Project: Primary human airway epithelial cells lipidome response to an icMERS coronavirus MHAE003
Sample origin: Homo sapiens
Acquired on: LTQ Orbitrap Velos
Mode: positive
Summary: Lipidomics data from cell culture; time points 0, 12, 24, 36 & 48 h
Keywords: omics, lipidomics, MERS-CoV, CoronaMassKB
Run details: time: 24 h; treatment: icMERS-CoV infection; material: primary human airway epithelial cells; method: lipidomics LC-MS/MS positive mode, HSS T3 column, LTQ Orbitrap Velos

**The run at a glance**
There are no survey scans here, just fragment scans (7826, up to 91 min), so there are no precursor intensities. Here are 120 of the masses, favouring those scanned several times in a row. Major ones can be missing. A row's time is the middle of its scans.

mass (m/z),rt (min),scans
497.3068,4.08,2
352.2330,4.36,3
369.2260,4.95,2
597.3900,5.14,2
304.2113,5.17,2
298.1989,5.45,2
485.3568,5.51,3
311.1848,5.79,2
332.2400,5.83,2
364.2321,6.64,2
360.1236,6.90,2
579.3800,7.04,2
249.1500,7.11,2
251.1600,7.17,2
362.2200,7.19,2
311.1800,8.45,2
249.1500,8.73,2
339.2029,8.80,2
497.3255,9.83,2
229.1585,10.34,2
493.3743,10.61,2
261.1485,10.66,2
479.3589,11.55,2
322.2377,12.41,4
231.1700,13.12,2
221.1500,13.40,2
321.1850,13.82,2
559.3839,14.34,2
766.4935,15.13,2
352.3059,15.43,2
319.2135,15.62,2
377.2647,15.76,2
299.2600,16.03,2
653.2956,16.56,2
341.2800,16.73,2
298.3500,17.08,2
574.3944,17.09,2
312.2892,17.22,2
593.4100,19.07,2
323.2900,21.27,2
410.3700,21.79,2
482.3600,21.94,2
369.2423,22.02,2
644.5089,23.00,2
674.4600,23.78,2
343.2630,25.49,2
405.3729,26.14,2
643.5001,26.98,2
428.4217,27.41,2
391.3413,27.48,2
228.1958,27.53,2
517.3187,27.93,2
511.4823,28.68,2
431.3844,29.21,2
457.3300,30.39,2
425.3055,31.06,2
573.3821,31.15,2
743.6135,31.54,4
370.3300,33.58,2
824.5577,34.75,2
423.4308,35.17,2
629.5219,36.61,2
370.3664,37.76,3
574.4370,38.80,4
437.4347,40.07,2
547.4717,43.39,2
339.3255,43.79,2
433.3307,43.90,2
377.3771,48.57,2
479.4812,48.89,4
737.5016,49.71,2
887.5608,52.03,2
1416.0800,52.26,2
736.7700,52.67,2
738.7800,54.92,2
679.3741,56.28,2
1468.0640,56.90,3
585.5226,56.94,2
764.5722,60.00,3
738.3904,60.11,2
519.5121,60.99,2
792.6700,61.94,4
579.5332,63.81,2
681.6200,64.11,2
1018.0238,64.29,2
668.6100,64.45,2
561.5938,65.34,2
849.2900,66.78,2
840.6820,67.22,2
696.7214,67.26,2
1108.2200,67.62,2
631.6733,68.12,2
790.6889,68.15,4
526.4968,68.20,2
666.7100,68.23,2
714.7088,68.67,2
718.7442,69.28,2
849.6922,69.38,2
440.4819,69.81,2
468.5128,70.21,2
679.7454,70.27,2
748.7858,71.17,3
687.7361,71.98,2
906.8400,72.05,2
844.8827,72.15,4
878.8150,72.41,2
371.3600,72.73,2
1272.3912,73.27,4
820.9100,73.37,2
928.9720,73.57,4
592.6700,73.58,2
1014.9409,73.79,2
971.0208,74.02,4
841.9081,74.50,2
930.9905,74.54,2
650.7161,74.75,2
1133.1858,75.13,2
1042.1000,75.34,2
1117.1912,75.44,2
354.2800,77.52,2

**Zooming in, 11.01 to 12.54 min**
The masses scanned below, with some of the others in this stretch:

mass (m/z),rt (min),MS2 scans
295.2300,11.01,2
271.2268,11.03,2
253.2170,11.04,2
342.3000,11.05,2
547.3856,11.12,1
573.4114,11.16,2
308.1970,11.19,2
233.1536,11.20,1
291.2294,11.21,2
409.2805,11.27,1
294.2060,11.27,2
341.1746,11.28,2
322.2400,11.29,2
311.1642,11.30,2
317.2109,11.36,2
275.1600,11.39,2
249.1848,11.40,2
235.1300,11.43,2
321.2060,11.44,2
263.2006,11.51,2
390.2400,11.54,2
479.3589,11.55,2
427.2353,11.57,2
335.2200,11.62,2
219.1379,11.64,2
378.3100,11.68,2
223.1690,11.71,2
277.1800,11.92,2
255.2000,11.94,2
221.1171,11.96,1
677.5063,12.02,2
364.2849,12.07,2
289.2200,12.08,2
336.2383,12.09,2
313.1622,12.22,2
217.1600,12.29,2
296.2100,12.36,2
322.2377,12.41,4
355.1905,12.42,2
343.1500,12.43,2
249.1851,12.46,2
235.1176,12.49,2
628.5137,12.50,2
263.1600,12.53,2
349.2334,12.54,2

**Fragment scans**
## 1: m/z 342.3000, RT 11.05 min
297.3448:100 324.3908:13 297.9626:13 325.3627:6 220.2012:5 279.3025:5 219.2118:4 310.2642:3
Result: Ion formula probably C20H40NO3+. This scan alone may not settle the call. Much of the strong signal is not assigned to this ion.

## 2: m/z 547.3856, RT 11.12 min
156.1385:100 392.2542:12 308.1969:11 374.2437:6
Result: Ion formula probably C30H51N4O5+. (p = 0.75).
Annotated peaks:
m/z 392.2542 C21H34N3O4+ (C9H17NO lost)
m/z 374.2437 C21H32N3O3+ (C9H19NO2 lost)
m/z 308.1969 C16H26N3O3+
m/z 156.1385 C9H18NO+

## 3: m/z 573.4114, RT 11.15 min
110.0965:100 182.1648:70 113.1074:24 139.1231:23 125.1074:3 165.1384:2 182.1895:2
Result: Small ions: 139.1231 C8H15N2+, 113.1074 C6H13N2+, 110.0965 C7H12N+. Formula: undetermined. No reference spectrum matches.

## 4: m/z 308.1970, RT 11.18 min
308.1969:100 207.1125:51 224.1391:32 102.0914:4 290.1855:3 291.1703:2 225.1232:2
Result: Likely formula C16H25N3O3 ([M+H]+, ion C16H26N3O3+). (p = 0.98).
Annotated peaks:
m/z 308.1969 C16H26N3O3+ precursor
m/z 291.1703 C16H23N2O3+ (NH3 lost)
m/z 290.1855 C16H24N3O2+ (H2O lost)
m/z 224.1391 C11H18N3O2+ (C5H8O lost)
m/z 207.1125 C11H15N2O2+ (C5H11NO lost)
m/z 102.0914 C5H12NO+

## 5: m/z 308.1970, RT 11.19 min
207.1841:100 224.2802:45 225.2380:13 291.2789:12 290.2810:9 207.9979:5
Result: Ion formula C16H26N3O3+; adduct and structure open. This scan alone may not settle the call.

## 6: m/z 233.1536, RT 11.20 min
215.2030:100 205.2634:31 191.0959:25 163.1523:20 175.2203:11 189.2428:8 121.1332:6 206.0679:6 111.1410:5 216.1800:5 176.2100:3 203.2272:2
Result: Ion formula probably C15H21O2+. This scan alone may not settle the call. Much of the strong signal is not assigned to this ion.

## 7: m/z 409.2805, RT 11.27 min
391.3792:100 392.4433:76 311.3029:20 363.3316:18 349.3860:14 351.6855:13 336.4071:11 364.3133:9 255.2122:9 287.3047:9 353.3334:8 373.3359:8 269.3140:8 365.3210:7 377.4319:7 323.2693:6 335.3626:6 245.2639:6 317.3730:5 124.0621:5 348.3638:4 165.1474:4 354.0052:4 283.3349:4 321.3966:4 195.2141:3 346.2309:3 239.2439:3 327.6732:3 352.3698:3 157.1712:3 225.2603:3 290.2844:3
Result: Ion formula probably C21H37N4O4+. This ion alone may not settle the call. Much of the strong signal is not assigned to this ion.

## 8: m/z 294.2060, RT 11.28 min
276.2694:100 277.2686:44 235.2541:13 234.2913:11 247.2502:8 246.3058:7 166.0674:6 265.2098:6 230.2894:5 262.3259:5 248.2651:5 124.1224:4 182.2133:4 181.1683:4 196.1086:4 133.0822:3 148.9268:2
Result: Ion formula probably C17H28NO3+. Much of the strong signal is not assigned to this ion.

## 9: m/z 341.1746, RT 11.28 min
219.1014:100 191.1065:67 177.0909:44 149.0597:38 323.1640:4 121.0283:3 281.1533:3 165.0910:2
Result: Ion formula C21H25O4+; adduct and structure open. (p = 1.00). Class: Organooxygen compounds.
Annotated peaks:
m/z 219.1014 C13H15O3+ (C8H10O lost)
m/z 191.1065 C12H15O2+ (C9H10O2 lost)
m/z 177.0909 C11H13O2+ (C10H12O2 lost)
m/z 149.0597 C9H9O2+ (C12H16O2 lost)

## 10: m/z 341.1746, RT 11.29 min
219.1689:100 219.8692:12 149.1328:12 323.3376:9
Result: Ion formula C21H25O4+; adduct and structure open. This scan alone may not settle the call. Much of the strong signal is not assigned to this ion.

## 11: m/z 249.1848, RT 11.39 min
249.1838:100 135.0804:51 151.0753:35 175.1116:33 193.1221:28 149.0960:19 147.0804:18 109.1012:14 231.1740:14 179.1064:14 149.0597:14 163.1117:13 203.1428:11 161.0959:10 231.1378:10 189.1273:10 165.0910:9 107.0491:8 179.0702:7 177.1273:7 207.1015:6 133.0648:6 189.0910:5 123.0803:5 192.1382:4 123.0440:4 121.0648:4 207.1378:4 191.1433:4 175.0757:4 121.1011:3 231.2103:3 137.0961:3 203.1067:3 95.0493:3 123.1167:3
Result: Likely formula C16H24O2 ([M+H]+, ion C16H25O2+). (p = 0.97).
Annotated peaks:
m/z 249.1838 C16H25O2+ precursor
m/z 231.1740 C16H23O+ (H2O lost)
m/z 207.1378 C13H19O2+ (C3H6 lost)
m/z 203.1428 C14H19O+ (C2H6O lost)
m/z 193.1221 C12H17O2+ (C4H8 lost)
m/z 191.1433 C13H19O+ (C3H6O lost)
m/z 189.1273 C13H17O+ (C3H8O lost)
m/z 179.1064 C11H15O2+ (C5H10 lost)
m/z 177.1273 C12H17O+ (C4H8O lost)
m/z 175.1116 C12H15O+ (C4H10O lost)
m/z 165.0910 C10H13O2+ (C6H12 lost)
m/z 163.1117 C11H15O+ (C5H10O lost)
m/z 161.0959 C11H13O+ (C5H12O lost)
m/z 151.0753 C9H11O2+ (C7H14 lost)
m/z 149.0960 C10H13O+ (C6H12O lost)
m/z 149.0597 C9H9O2+ (C7H16 lost)
m/z 147.0804 C10H11O+ (C6H14O lost)
m/z 137.0961 C9H13O+ (C7H12O lost)
m/z 135.0804 C9H11O+ (C7H14O lost)
m/z 133.0648 C9H9O+ (C7H16O lost)
m/z 123.1167 C9H15+ (C7H10O2 lost)
m/z 123.0803 C8H11O+ (C8H14O lost)
m/z 123.0440 C7H7O2+ (C9H18 lost)
m/z 121.1011 C9H13+ (C7H12O2 lost)
m/z 121.0648 C8H9O+ (C8H16O lost)
m/z 109.1012 C8H13+ (C8H12O2 lost)
m/z 107.0491 C7H7O+ (C9H18O lost)
m/z 95.0493 C6H7O+ (C10H18O lost)

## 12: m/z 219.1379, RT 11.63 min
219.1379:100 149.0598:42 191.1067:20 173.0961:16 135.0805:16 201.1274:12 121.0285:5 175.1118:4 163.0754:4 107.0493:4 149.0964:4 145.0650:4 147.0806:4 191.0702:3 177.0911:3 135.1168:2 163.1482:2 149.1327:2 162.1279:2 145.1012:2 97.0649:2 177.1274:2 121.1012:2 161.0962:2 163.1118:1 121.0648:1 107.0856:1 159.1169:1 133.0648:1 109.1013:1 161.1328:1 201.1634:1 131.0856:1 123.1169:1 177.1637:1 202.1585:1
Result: Ion formula C14H19O2+; adduct and structure open. (p = 1.00).
Annotated peaks:
m/z 219.1379 C14H19O2+ precursor
m/z 201.1274 C14H17O+ (H2O lost)
m/z 191.1067 C12H15O2+ (C2H4 lost)
m/z 177.1274 C12H17O+ (C2H2O lost)
m/z 177.0911 C11H13O2+ (C3H6 lost)
m/z 175.1118 C12H15O+ (C2H4O lost)
m/z 173.0961 C12H13O+ (C2H6O lost)
m/z 163.1482 C12H19+ (C2O2 lost)
m/z 163.0754 C10H11O2+ (C4H8 lost)
m/z 161.0962 C11H13O+ (C3H6O lost)
m/z 149.1327 C11H17+ (C3H2O2 lost)
m/z 149.0964 C10H13O+ (C4H6O lost)
m/z 149.0598 C9H9O2+ (C5H10 lost)
m/z 147.0806 C10H11O+ (C4H8O lost)
m/z 145.1012 C11H13+ (C3H6O2 lost)
m/z 145.0650 C10H9O+ (C4H10O lost)
m/z 135.1168 C10H15+ (C4H4O2 lost)
m/z 135.0805 C9H11O+ (C5H8O lost)
m/z 121.1012 C9H13+ (C5H6O2 lost)
m/z 121.0285 C7H5O2+ (C7H14 lost)
m/z 107.0493 C7H7O+ (C7H12O lost)
m/z 97.0649 C6H9O+ (C8H10O lost)

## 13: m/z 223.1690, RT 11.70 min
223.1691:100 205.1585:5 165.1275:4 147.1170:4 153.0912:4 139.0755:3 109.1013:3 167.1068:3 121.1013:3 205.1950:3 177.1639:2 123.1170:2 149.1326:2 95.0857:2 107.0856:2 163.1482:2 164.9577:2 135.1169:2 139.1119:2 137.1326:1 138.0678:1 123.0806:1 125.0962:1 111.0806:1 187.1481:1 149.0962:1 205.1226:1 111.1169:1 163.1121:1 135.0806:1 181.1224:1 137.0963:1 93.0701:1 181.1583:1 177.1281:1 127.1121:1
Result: Likely formula C14H22O2 ([M+H]+, ion C14H23O2+). (p = 0.93).
Annotated peaks:
m/z 223.1691 C14H23O2+ precursor
m/z 205.1585 C14H21O+ (H2O lost)
m/z 187.1481 C14H19+ (2 H2O lost)
m/z 181.1583 C12H21O+ (C2H2O lost)
m/z 181.1224 C11H17O2+ (C3H6 lost)
m/z 177.1639 C13H21+ (CH2O2 lost)
m/z 177.1281 C12H17O+ (C2H6O lost)
m/z 167.1068 C10H15O2+ (C4H8 lost)
m/z 165.1275 C11H17O+ (C3H6O lost)
m/z 163.1482 C12H19+ (C2H4O2 lost)
m/z 163.1121 C11H15O+ (C3H8O lost)
m/z 153.0912 C9H13O2+ (C5H10 lost)
m/z 149.1326 C11H17+ (C3H6O2 lost)
m/z 149.0962 C10H13O+ (C4H10O lost)
m/z 147.1170 C11H15+ (C3H8O2 lost)
m/z 139.1119 C9H15O+ (C5H8O lost)
m/z 139.0755 C8H11O2+ (C6H12 lost)
m/z 138.0678 C8H10O2+•
m/z 137.1326 C10H17+ (C4H6O2 lost)
m/z 137.0963 C9H13O+ (C5H10O lost)
m/z 135.1169 C10H15+ (C4H8O2 lost)
m/z 135.0806 C9H11O+ (C5H12O lost)
m/z 127.1121 C8H15O+ (C6H8O lost)
m/z 125.0962 C8H13O+ (C6H10O lost)
m/z 123.1170 C9H15+ (C5H8O2 lost)
m/z 123.0806 C8H11O+ (C6H12O lost)
m/z 121.1013 C9H13+ (C5H10O2 lost)
m/z 111.1169 C8H15+ (C6H8O2 lost)
m/z 111.0806 C7H11O+ (C7H12O lost)
m/z 109.1013 C8H13+ (C6H10O2 lost)
m/z 107.0856 C8H11+ (C6H12O2 lost)
m/z 95.0857 C7H11+ (C7H12O2 lost)
m/z 93.0701 C7H9+ (C7H14O2 lost)

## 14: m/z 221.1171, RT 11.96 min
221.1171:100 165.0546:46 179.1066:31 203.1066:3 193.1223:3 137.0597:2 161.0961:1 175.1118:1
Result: Ion formula C13H17O3+; adduct and structure open. (p = 1.00).
Annotated peaks:
m/z 221.1171 C13H17O3+ precursor
m/z 203.1066 C13H15O2+ (H2O lost)
m/z 193.1223 C12H17O2+ (CO lost)
m/z 179.1066 C11H15O2+ (C2H2O lost)
m/z 165.0546 C9H9O3+ (C4H8 lost)

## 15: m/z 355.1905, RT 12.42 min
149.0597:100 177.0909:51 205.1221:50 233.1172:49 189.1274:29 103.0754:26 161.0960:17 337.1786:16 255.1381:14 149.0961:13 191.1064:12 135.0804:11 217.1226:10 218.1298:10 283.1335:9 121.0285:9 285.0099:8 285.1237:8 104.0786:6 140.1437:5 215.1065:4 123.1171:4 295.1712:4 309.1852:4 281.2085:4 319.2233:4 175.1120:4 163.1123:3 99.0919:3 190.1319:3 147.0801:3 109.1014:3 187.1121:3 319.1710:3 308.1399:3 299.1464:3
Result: Ion formula C22H27O4+; adduct and structure open. (p = 1.00).
Annotated peaks:
m/z 337.1786 C22H25O3+ (H2O lost)
m/z 283.1335 C18H19O3+ (C4H8O lost)
m/z 255.1381 C17H19O2+ (C5H8O2 lost)
m/z 233.1172 C14H17O3+ (C8H10O lost)
m/z 217.1226 C14H17O2+ (C8H10O2 lost)
m/z 215.1065 C14H15O2+ (C8H12O2 lost)
m/z 205.1221 C13H17O2+ (C9H10O2 lost)
m/z 191.1064 C12H15O2+ (C10H12O2 lost)
m/z 189.1274 C13H17O+ (C9H10O3 lost)
m/z 177.0909 C11H13O2+ (C11H14O2 lost)
m/z 161.0960 C11H13O+ (C11H14O3 lost)
m/z 149.0961 C10H13O+
m/z 149.0597 C9H9O2+
m/z 135.0804 C9H11O+
m/z 123.1171 C9H15+
m/z 121.0285 C7H5O2+
m/z 103.0754 C5H11O2+

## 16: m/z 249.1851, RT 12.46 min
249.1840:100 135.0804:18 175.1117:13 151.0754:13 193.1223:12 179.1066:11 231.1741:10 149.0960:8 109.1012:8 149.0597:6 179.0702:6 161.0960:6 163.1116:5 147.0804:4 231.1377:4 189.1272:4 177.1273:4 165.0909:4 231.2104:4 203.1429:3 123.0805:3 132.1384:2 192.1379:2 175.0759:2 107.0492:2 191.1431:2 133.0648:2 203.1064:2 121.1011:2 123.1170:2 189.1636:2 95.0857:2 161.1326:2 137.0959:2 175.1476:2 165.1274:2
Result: Likely formula C16H24O2 ([M+H]+, ion C16H25O2+). (p = 0.95).
Annotated peaks:
m/z 249.1840 C16H25O2+ precursor
m/z 231.1741 C16H23O+ (H2O lost)
m/z 203.1429 C14H19O+ (C2H6O lost)
m/z 193.1223 C12H17O2+ (C4H8 lost)
m/z 191.1431 C13H19O+ (C3H6O lost)
m/z 189.1636 C14H21+ (C2H4O2 lost)
m/z 189.1272 C13H17O+ (C3H8O lost)
m/z 179.1066 C11H15O2+ (C5H10 lost)
m/z 177.1273 C12H17O+ (C4H8O lost)
m/z 175.1476 C13H19+ (C3H6O2 lost)
m/z 175.1117 C12H15O+ (C4H10O lost)
m/z 165.1274 C11H17O+ (C5H8O lost)
m/z 165.0909 C10H13O2+ (C6H12 lost)
m/z 163.1116 C11H15O+ (C5H10O lost)
m/z 161.1326 C12H17+ (C4H8O2 lost)
m/z 161.0960 C11H13O+ (C5H12O lost)
m/z 151.0754 C9H11O2+ (C7H14 lost)
m/z 149.0960 C10H13O+ (C6H12O lost)
m/z 149.0597 C9H9O2+ (C7H16 lost)
m/z 147.0804 C10H11O+ (C6H14O lost)
m/z 137.0959 C9H13O+ (C7H12O lost)
m/z 135.0804 C9H11O+ (C7H14O lost)
m/z 133.0648 C9H9O+ (C7H16O lost)
m/z 123.1170 C9H15+ (C7H10O2 lost)
m/z 123.0805 C8H11O+ (C8H14O lost)
m/z 121.1011 C9H13+ (C7H12O2 lost)
m/z 109.1012 C8H13+ (C8H12O2 lost)
m/z 107.0492 C7H7O+ (C9H18O lost)
m/z 95.0857 C7H11+ (C9H14O2 lost)

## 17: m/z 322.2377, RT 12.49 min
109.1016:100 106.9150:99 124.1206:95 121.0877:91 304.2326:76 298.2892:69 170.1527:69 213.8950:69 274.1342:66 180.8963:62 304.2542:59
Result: Ion formula probably C19H32NO3+.

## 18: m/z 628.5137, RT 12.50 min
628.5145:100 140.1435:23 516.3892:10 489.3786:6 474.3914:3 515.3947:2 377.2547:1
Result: Likely inorganic or metal-containing ion. This scan alone may not settle the call. (p = 0.78)

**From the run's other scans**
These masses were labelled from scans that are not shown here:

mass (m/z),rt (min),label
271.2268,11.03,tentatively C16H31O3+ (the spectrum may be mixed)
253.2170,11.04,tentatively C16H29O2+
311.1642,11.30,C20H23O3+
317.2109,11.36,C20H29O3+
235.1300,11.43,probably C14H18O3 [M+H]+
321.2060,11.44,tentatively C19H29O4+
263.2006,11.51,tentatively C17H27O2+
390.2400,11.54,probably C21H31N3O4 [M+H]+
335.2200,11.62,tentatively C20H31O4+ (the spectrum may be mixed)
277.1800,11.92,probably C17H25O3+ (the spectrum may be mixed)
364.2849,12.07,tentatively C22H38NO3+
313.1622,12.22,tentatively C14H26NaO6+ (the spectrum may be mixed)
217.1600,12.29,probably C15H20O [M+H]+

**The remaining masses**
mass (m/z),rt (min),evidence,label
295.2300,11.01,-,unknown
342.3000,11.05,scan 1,tentatively C20H40NO3+ (the spectrum may be mixed)
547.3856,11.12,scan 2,tentatively C30H51N4O5+
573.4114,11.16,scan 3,unknown
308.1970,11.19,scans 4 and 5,probably C16H25N3O3 [M+H]+
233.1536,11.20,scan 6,tentatively C15H21O2+ (the spectrum may be mixed)
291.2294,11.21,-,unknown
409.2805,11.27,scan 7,tentatively C21H37N4O4+ (the spectrum may be mixed)
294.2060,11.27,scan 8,tentatively C17H28NO3+ (the spectrum may be mixed)
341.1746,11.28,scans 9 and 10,C21H25O4+
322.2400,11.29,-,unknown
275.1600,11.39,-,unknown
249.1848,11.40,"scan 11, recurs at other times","probably C16H24O2 [M+H]+ (perhaps background, or a peak's tail)"
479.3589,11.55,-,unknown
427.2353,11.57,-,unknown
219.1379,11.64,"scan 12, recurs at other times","C14H19O2+ (perhaps background, or a peak's tail)"
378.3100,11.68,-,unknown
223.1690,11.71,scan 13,probably C14H22O2 [M+H]+
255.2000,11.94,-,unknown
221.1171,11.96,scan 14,C13H17O3+
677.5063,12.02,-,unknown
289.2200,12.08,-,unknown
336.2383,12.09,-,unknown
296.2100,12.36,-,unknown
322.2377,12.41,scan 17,tentatively C19H32NO3+
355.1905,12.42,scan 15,C22H27O4+
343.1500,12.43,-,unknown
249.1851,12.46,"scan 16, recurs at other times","probably C16H24O2 [M+H]+ (perhaps background, or a peak's tail)"
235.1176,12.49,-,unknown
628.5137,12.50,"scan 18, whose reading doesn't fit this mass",unknown
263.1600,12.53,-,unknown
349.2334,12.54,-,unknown